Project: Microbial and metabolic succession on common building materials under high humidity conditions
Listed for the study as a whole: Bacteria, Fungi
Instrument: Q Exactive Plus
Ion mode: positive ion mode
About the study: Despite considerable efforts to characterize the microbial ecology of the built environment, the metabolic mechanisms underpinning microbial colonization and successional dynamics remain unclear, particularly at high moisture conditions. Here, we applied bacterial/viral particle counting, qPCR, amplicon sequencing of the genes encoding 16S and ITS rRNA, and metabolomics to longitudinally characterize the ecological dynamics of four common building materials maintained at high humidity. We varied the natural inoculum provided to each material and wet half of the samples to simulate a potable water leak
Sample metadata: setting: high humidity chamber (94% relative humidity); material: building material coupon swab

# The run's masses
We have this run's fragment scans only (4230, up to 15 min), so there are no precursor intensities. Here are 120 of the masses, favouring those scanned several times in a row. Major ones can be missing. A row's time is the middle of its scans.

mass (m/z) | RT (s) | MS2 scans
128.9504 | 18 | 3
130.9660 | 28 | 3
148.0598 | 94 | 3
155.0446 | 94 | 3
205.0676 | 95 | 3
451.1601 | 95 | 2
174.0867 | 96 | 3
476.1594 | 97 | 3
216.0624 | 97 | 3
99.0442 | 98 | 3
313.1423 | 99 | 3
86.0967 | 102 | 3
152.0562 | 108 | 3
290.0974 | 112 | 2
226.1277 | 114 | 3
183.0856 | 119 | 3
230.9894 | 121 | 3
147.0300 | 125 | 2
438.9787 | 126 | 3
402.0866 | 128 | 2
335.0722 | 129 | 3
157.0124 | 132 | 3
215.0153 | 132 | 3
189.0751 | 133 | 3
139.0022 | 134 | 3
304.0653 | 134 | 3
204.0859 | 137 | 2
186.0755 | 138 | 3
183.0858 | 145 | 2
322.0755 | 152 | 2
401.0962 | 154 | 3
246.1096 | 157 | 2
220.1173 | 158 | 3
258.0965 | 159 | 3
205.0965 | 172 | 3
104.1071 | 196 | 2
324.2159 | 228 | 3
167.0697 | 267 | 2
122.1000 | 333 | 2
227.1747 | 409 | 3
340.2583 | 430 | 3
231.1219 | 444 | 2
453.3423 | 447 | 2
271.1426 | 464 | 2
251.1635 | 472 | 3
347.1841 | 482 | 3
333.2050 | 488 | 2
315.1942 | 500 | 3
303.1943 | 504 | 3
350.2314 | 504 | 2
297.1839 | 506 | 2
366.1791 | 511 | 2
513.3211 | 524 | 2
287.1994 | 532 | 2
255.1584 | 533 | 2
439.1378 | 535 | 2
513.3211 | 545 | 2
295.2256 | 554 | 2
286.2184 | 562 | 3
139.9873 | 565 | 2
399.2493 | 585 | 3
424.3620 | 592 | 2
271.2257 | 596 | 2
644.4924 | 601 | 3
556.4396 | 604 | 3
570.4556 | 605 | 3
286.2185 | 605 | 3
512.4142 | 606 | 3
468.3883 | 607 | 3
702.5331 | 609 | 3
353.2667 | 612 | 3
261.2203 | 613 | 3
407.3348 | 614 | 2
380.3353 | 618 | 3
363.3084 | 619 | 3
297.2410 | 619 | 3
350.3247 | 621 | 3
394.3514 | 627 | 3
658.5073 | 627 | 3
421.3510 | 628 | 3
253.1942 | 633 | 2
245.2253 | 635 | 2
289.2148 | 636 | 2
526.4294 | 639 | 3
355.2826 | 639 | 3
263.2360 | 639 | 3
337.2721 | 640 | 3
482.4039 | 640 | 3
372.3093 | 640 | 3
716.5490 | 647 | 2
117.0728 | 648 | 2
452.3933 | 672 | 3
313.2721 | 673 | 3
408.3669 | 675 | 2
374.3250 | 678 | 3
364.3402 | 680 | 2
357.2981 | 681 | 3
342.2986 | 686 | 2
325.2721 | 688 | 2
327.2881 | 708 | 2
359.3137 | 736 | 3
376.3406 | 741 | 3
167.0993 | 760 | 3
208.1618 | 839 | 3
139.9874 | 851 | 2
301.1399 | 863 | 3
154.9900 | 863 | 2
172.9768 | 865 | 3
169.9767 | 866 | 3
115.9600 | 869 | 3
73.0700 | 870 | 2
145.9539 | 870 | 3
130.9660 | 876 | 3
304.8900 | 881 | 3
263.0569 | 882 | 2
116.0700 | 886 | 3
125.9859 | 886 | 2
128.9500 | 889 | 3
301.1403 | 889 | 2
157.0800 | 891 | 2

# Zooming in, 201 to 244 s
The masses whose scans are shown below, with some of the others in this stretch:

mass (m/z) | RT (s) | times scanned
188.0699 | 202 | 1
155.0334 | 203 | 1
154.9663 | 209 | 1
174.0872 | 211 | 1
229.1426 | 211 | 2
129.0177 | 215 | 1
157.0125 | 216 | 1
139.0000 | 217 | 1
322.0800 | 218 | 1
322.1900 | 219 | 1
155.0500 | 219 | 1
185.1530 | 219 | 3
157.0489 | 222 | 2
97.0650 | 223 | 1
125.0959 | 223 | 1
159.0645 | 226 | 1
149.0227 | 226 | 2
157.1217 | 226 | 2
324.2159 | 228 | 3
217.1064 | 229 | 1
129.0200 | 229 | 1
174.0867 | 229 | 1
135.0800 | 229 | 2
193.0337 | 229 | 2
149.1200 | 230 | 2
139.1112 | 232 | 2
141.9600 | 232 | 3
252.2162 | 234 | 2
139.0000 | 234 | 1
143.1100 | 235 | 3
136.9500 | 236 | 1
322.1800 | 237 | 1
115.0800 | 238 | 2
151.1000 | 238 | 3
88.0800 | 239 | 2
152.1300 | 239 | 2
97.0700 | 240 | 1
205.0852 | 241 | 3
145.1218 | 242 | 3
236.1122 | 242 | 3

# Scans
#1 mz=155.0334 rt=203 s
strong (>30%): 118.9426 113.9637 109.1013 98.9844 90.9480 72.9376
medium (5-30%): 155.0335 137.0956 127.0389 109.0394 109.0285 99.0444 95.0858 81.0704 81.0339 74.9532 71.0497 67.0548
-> Composition C7H7O4+; not identified further. Much of the strong signal is not assigned to this ion.

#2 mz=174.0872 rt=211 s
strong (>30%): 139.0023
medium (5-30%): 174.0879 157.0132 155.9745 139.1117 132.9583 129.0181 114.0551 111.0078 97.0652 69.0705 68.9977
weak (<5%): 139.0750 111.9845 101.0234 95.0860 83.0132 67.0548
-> Low-mass fragments fit 114.0551 C5H8NO2+, 97.0652 C6H9O+.

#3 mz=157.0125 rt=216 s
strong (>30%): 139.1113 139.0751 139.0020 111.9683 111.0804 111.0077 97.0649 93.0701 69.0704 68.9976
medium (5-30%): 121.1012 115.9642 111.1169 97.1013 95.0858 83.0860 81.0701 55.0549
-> Composition C6H5O5+; not identified further. Possibly formed in the source. Much of the strong signal is not assigned to this ion.

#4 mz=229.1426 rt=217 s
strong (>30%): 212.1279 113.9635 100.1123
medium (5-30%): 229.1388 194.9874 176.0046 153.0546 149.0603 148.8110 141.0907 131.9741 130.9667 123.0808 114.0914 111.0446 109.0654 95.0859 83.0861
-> Ion formula probably C12H21O4+. This scan alone may not settle the call. Much of the strong signal is not assigned to this ion.

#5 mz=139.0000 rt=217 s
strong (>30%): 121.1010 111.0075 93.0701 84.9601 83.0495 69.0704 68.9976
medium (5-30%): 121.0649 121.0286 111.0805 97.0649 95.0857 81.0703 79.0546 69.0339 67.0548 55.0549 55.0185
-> Ion formula probably C6H3O4+. Much of the strong signal is not assigned to this ion.

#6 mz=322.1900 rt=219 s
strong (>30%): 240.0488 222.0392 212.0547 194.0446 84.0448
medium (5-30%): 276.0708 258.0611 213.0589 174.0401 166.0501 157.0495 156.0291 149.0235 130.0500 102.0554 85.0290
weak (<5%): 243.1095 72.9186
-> Low-mass fragments fit 130.0500 C5H8NO3+, 102.0554 C4H8NO2+, 85.0290 C4H5O2+, 84.0448 C4H6NO+. Often a marker: 84.0448 (glutamate or glutamine fragment); isomers are possible.

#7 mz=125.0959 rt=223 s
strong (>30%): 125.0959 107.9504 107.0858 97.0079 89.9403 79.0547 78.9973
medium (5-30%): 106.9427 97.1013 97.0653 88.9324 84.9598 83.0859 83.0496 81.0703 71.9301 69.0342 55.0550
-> Composition C8H13O+; not identified further. This scan alone may not settle the call.

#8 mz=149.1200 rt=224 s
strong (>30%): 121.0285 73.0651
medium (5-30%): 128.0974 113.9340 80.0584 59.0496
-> Unassigned.

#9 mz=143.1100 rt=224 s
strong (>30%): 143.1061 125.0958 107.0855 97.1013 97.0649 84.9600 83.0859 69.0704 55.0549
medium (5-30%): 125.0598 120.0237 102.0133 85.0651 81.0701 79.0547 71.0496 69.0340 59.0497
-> Not annotated.

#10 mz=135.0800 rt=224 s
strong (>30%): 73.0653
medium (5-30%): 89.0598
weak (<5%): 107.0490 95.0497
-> Composition C9H11O+; not identified further.

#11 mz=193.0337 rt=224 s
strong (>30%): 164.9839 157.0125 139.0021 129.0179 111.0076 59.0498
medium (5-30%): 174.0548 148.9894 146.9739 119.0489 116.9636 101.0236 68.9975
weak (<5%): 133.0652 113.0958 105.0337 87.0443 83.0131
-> Likely Citric acid, O=C(O)CC(O)(CC(=O)O)C(=O)O (C6H8O7, [M+H]+). Class: Carboxylic acids and derivatives.
Chance of each structure for C6H8O7 [M+H]+:
  Citric acid, O=C(O)CC(O)(CC(=O)O)C(=O)O 0.72
  2-(dioxiran-3-ylmethyl)-2-hydroxybutanedioic acid, O=C(O)CC(O)(CC1OO1)C(=O)O 0.08
  2-[(3R)-3,5,5-trihydroxy-2-oxooxolan-3-yl]acetic acid, O=C(O)CC1(O)CC(O)(O)OC1=O 0.07
  2-(1-hydroperoxyethenyl)-2-hydroxybutanedioic acid, C=C(OO)C(O)(CC(=O)O)C(=O)O 0.04
  something else 0.09
Peak assignments:
  157.0125 C6H5O5+ (2 H2O lost)
  129.0179 C5H5O4+ (CH2O2 + H2O lost)
  111.0076 C5H3O3+
  101.0236 C4H5O3+ (C2H4O4 lost)
  87.0443 C4H7O2+
  83.0131 C4H3O2+
  68.9975 C3HO2+
  59.0498 C3H7O+

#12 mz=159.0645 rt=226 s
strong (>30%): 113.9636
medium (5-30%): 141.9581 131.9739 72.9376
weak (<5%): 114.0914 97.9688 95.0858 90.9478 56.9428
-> Likely inorganic or metal-containing ion.

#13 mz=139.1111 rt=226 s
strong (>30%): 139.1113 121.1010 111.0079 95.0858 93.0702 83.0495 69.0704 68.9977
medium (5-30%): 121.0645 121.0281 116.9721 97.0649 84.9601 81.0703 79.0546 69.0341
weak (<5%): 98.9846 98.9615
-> Likely formula C9H14O ([M+H]+, ion C9H15O+).
Chance of each structure for C9H14O [M+H]+:
  Isophorone, CC1=CC(=O)CC(C)(C)C1 0.04
  7-methylocta-1,6-dien-3-one, C=CC(=O)CCC=C(C)C 0.04
  Trans,cis-2,6-Nonadienal, CCC=CCCC=CC=O 0.03
  something else 0.89
Peak assignments:
  139.1113 C9H15O+ precursor
  121.1010 C9H13+ (H2O lost)
  97.0649 C6H9O+ (C3H6 lost)
  95.0858 C7H11+ (C2H4O lost)
  93.0702 C7H9+ (C2H6O lost)
  83.0495 C5H7O+ (C4H8 lost)
  81.0703 C6H9+ (C3H6O lost)
  79.0546 C6H7+ (C3H8O lost)
  69.0704 C5H9+ (C4H6O lost)
  69.0341 C4H5O+ (C5H10 lost)

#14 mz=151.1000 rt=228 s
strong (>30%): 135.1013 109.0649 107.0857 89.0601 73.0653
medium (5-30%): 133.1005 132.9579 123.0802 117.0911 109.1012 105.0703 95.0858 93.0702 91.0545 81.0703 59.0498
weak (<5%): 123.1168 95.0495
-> Low-mass fragments fit 123.0802 C8H11O+, 109.1012 C8H13+, 109.0649 C7H9O+, 107.0857 C8H11+, 105.0703 C8H9+, 95.0858 C7H11+, 93.0702 C7H9+, 91.0545 C7H7+, 81.0703 C6H9+.

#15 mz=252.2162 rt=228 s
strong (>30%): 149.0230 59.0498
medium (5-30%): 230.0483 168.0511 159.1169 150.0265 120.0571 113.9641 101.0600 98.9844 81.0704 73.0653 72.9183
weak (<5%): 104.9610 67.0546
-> No annotation.

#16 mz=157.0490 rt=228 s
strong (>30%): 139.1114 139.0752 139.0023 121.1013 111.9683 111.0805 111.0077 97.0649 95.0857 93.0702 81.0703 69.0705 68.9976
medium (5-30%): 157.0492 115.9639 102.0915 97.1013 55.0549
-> Likely formula C7H8O4 ([M+H]+, ion C7H9O4+).

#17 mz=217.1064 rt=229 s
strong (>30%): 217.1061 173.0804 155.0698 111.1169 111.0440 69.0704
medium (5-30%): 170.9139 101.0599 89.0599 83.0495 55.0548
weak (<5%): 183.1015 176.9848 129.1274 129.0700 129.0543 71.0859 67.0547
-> Likely formula C10H16O5 ([M+H]+, ion C10H17O5+).
Peak assignments:
  217.1061 C10H17O5+ precursor
  173.0804 C8H13O4+ (C2H4O lost)
  155.0698 C8H11O3+ (C2H6O2 lost)
  111.1169 C8H15+
  111.0440 C6H7O2+
  101.0599 C5H9O2+
  89.0599 C4H9O2+
  83.0495 C5H7O+
  71.0859 C5H11+
  69.0704 C5H9+
  67.0547 C5H7+
  55.0548 C4H7+

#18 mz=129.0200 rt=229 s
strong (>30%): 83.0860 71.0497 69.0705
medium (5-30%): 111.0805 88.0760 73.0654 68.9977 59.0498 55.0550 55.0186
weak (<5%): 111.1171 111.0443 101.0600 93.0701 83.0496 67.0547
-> Composition C5H5O4+; not identified further. Much of the strong signal is not assigned to this ion.

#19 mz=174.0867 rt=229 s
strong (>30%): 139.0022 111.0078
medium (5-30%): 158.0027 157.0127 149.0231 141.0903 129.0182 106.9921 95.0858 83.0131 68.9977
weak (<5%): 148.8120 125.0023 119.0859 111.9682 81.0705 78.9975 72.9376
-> Low-mass fragments fit 83.0131 C4H3O2+.

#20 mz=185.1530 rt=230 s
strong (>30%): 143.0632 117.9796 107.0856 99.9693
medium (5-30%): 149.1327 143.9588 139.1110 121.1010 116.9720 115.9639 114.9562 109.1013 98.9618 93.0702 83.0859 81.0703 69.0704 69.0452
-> Likely formula C11H20O2 ([M+H]+, ion C11H21O2+). Much of the strong signal is not assigned to this ion.

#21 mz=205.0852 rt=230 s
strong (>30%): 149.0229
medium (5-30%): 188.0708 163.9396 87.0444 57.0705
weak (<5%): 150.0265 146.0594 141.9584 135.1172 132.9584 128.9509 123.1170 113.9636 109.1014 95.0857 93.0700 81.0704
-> [M+H-H2O]+ of C12H14O4; best candidate, uncertain: Monobutyl phthalate, CCCCOC(=O)c1ccccc1C(=O)O.
Chance of each structure for C12H14O4 [M+H-H2O]+:
  Monobutyl phthalate, CCCCOC(=O)c1ccccc1C(=O)O 0.64
  something else 0.36
Peak assignments:
  149.0229 C8H5O3+ (C4H8 lost)
  87.0444 C4H7O2+
  57.0705 C4H9+

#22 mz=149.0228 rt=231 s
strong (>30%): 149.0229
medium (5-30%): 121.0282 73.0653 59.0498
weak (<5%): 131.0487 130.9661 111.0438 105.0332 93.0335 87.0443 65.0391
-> Composition C8H5O3+; not identified further. Possibly formed in the source.

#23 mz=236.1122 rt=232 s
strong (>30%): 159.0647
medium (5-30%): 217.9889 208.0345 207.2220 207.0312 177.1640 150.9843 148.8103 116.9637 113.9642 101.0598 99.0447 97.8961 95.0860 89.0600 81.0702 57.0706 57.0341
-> [M+NH4]+ of C9H14O6; best candidate, uncertain: triacetin, CC(=O)OCC(COC(C)=O)OC(C)=O.
Chance of each structure for C9H14O6 [M+NH4]+:
  triacetin, CC(=O)OCC(COC(C)=O)OC(C)=O 0.56
  1,1-diacetyloxypropan-2-yl acetate, CC(=O)OC(C)C(OC(C)=O)OC(C)=O 0.08
  something else 0.36
Peak assignments:
  159.0647 C7H11O4+ (C2H7NO2 lost)
  101.0598 C5H9O2+
  99.0447 C5H7O2+
  95.0860 C7H11+
  89.0600 C4H9O2+
  81.0702 C6H9+
  57.0706 C4H9+
  57.0341 C3H5O+

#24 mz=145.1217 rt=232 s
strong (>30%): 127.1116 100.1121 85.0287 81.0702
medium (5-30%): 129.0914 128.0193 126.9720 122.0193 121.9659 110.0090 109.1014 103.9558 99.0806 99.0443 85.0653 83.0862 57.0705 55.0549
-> Likely formula C8H16O2 ([M+H]+, ion C8H17O2+). Much of the strong signal is not assigned to this ion.

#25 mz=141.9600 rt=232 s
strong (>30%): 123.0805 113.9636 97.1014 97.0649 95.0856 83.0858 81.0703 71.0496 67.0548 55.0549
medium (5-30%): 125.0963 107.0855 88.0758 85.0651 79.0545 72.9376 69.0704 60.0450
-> Not annotated.

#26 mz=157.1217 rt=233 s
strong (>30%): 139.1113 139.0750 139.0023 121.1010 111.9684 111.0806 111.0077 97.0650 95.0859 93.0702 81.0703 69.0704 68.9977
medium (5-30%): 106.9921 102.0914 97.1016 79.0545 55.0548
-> Likely formula C9H16O2 ([M+H]+, ion C9H17O2+).
Chance of each structure for C9H16O2 [M+H]+:
  Delta-nonalactone, CCCCC1CCCC(=O)O1 0.11
  Hept-trans-2-en-1-yl acetate, CCCCC=CCOC(C)=O 0.07
  Allyl hexanoate, C=CCOC(=O)CCCCC 0.07
  hex-2-en-1-yl propanoate, CCCC=CCOC(=O)CC 0.04
  something else 0.71
Peak assignments:
  139.1113 C9H15O+ (H2O lost)
  121.1010 C9H13+ (2 H2O lost)
  111.0806 C7H11O+ (C2H6O lost)
  97.1016 C7H13+ (C2H4O2 lost)
  97.0650 C6H9O+ (C3H8O lost)
  95.0859 C7H11+ (C2H6O2 lost)
  93.0702 C7H9+
  81.0703 C6H9+ (C3H8O2 lost)
  79.0545 C6H7+
  69.0704 C5H9+ (C4H8O2 lost)
  55.0548 C4H7+

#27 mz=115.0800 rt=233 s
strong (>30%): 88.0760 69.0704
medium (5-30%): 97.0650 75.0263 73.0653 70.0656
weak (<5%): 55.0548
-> Unassigned.

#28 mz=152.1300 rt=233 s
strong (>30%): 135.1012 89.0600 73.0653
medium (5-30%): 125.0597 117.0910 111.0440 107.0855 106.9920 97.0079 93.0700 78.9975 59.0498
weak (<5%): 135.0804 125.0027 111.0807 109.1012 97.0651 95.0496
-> Low-mass fragments fit 107.0855 C8H11+, 93.0700 C7H9+.

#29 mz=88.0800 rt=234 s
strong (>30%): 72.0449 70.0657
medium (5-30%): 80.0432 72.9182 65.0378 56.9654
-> Not annotated.

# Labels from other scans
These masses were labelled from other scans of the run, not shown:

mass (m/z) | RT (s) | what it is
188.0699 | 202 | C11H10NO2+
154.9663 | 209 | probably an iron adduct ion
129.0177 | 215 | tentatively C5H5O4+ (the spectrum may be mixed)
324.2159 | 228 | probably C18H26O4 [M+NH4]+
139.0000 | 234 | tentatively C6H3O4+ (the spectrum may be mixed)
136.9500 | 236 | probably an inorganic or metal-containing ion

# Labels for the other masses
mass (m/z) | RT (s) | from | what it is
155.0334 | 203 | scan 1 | probably C7H7O4+ (the spectrum may be mixed)
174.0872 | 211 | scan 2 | unknown
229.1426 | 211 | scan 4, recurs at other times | tentatively C12H21O4+ (the spectrum may be mixed) (perhaps background, or a peak's tail)
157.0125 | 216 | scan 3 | probably C6H5O5+ (the spectrum may be mixed)
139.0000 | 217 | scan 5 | tentatively C6H3O4+ (the spectrum may be mixed)
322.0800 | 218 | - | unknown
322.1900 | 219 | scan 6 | unknown
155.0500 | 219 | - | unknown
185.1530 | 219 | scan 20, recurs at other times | probably C11H20O2 [M+H]+ (the spectrum may be mixed) (perhaps background, or a peak's tail)
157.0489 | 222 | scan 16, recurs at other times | probably C7H8O4 [M+H]+ (perhaps background, or a peak's tail)
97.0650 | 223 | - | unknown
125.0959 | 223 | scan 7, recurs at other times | probably C8H13O+ (perhaps background, or a peak's tail)
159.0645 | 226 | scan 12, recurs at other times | probably an inorganic or metal-containing ion (perhaps background, or a peak's tail)
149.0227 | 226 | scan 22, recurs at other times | probably C8H5O3+ (perhaps background, or a peak's tail)
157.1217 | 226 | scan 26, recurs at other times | probably C9H16O2 [M+H]+ (perhaps background, or a peak's tail)
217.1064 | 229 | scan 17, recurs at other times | probably C10H16O5 [M+H]+ (perhaps background, or a peak's tail)
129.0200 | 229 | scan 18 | probably C5H5O4+ (the spectrum may be mixed)
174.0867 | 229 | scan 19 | unknown
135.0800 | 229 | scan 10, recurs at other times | probably C9H11O+ (perhaps background, or a peak's tail)
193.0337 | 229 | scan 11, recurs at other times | likely Citric acid, C6H8O7 [M+H]+ (perhaps background, or a peak's tail)
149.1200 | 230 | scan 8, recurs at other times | unknown (perhaps background, or a peak's tail)
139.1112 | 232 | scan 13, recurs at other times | probably C9H14O [M+H]+ (perhaps background, or a peak's tail)
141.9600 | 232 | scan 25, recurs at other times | unknown (perhaps background, or a peak's tail)
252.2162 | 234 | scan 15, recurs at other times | unknown (perhaps background, or a peak's tail)
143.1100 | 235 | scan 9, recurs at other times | unknown (perhaps background, or a peak's tail)
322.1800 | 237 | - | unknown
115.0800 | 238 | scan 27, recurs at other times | unknown (perhaps background, or a peak's tail)
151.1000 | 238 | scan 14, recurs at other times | unknown (perhaps background, or a peak's tail)
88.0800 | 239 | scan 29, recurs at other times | unknown (perhaps background, or a peak's tail)
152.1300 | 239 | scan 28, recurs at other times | unknown (perhaps background, or a peak's tail)
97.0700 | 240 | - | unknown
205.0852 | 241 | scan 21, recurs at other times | tentatively Monobutyl phthalate, C12H14O4 [M+H-H2O]+, usually a lab contaminant (perhaps background, or a peak's tail)
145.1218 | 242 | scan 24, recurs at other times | probably C8H16O2 [M+H]+ (the spectrum may be mixed) (perhaps background, or a peak's tail)
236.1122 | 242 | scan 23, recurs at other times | tentatively triacetin, C9H14O6 [M+NH4]+ (perhaps background, or a peak's tail)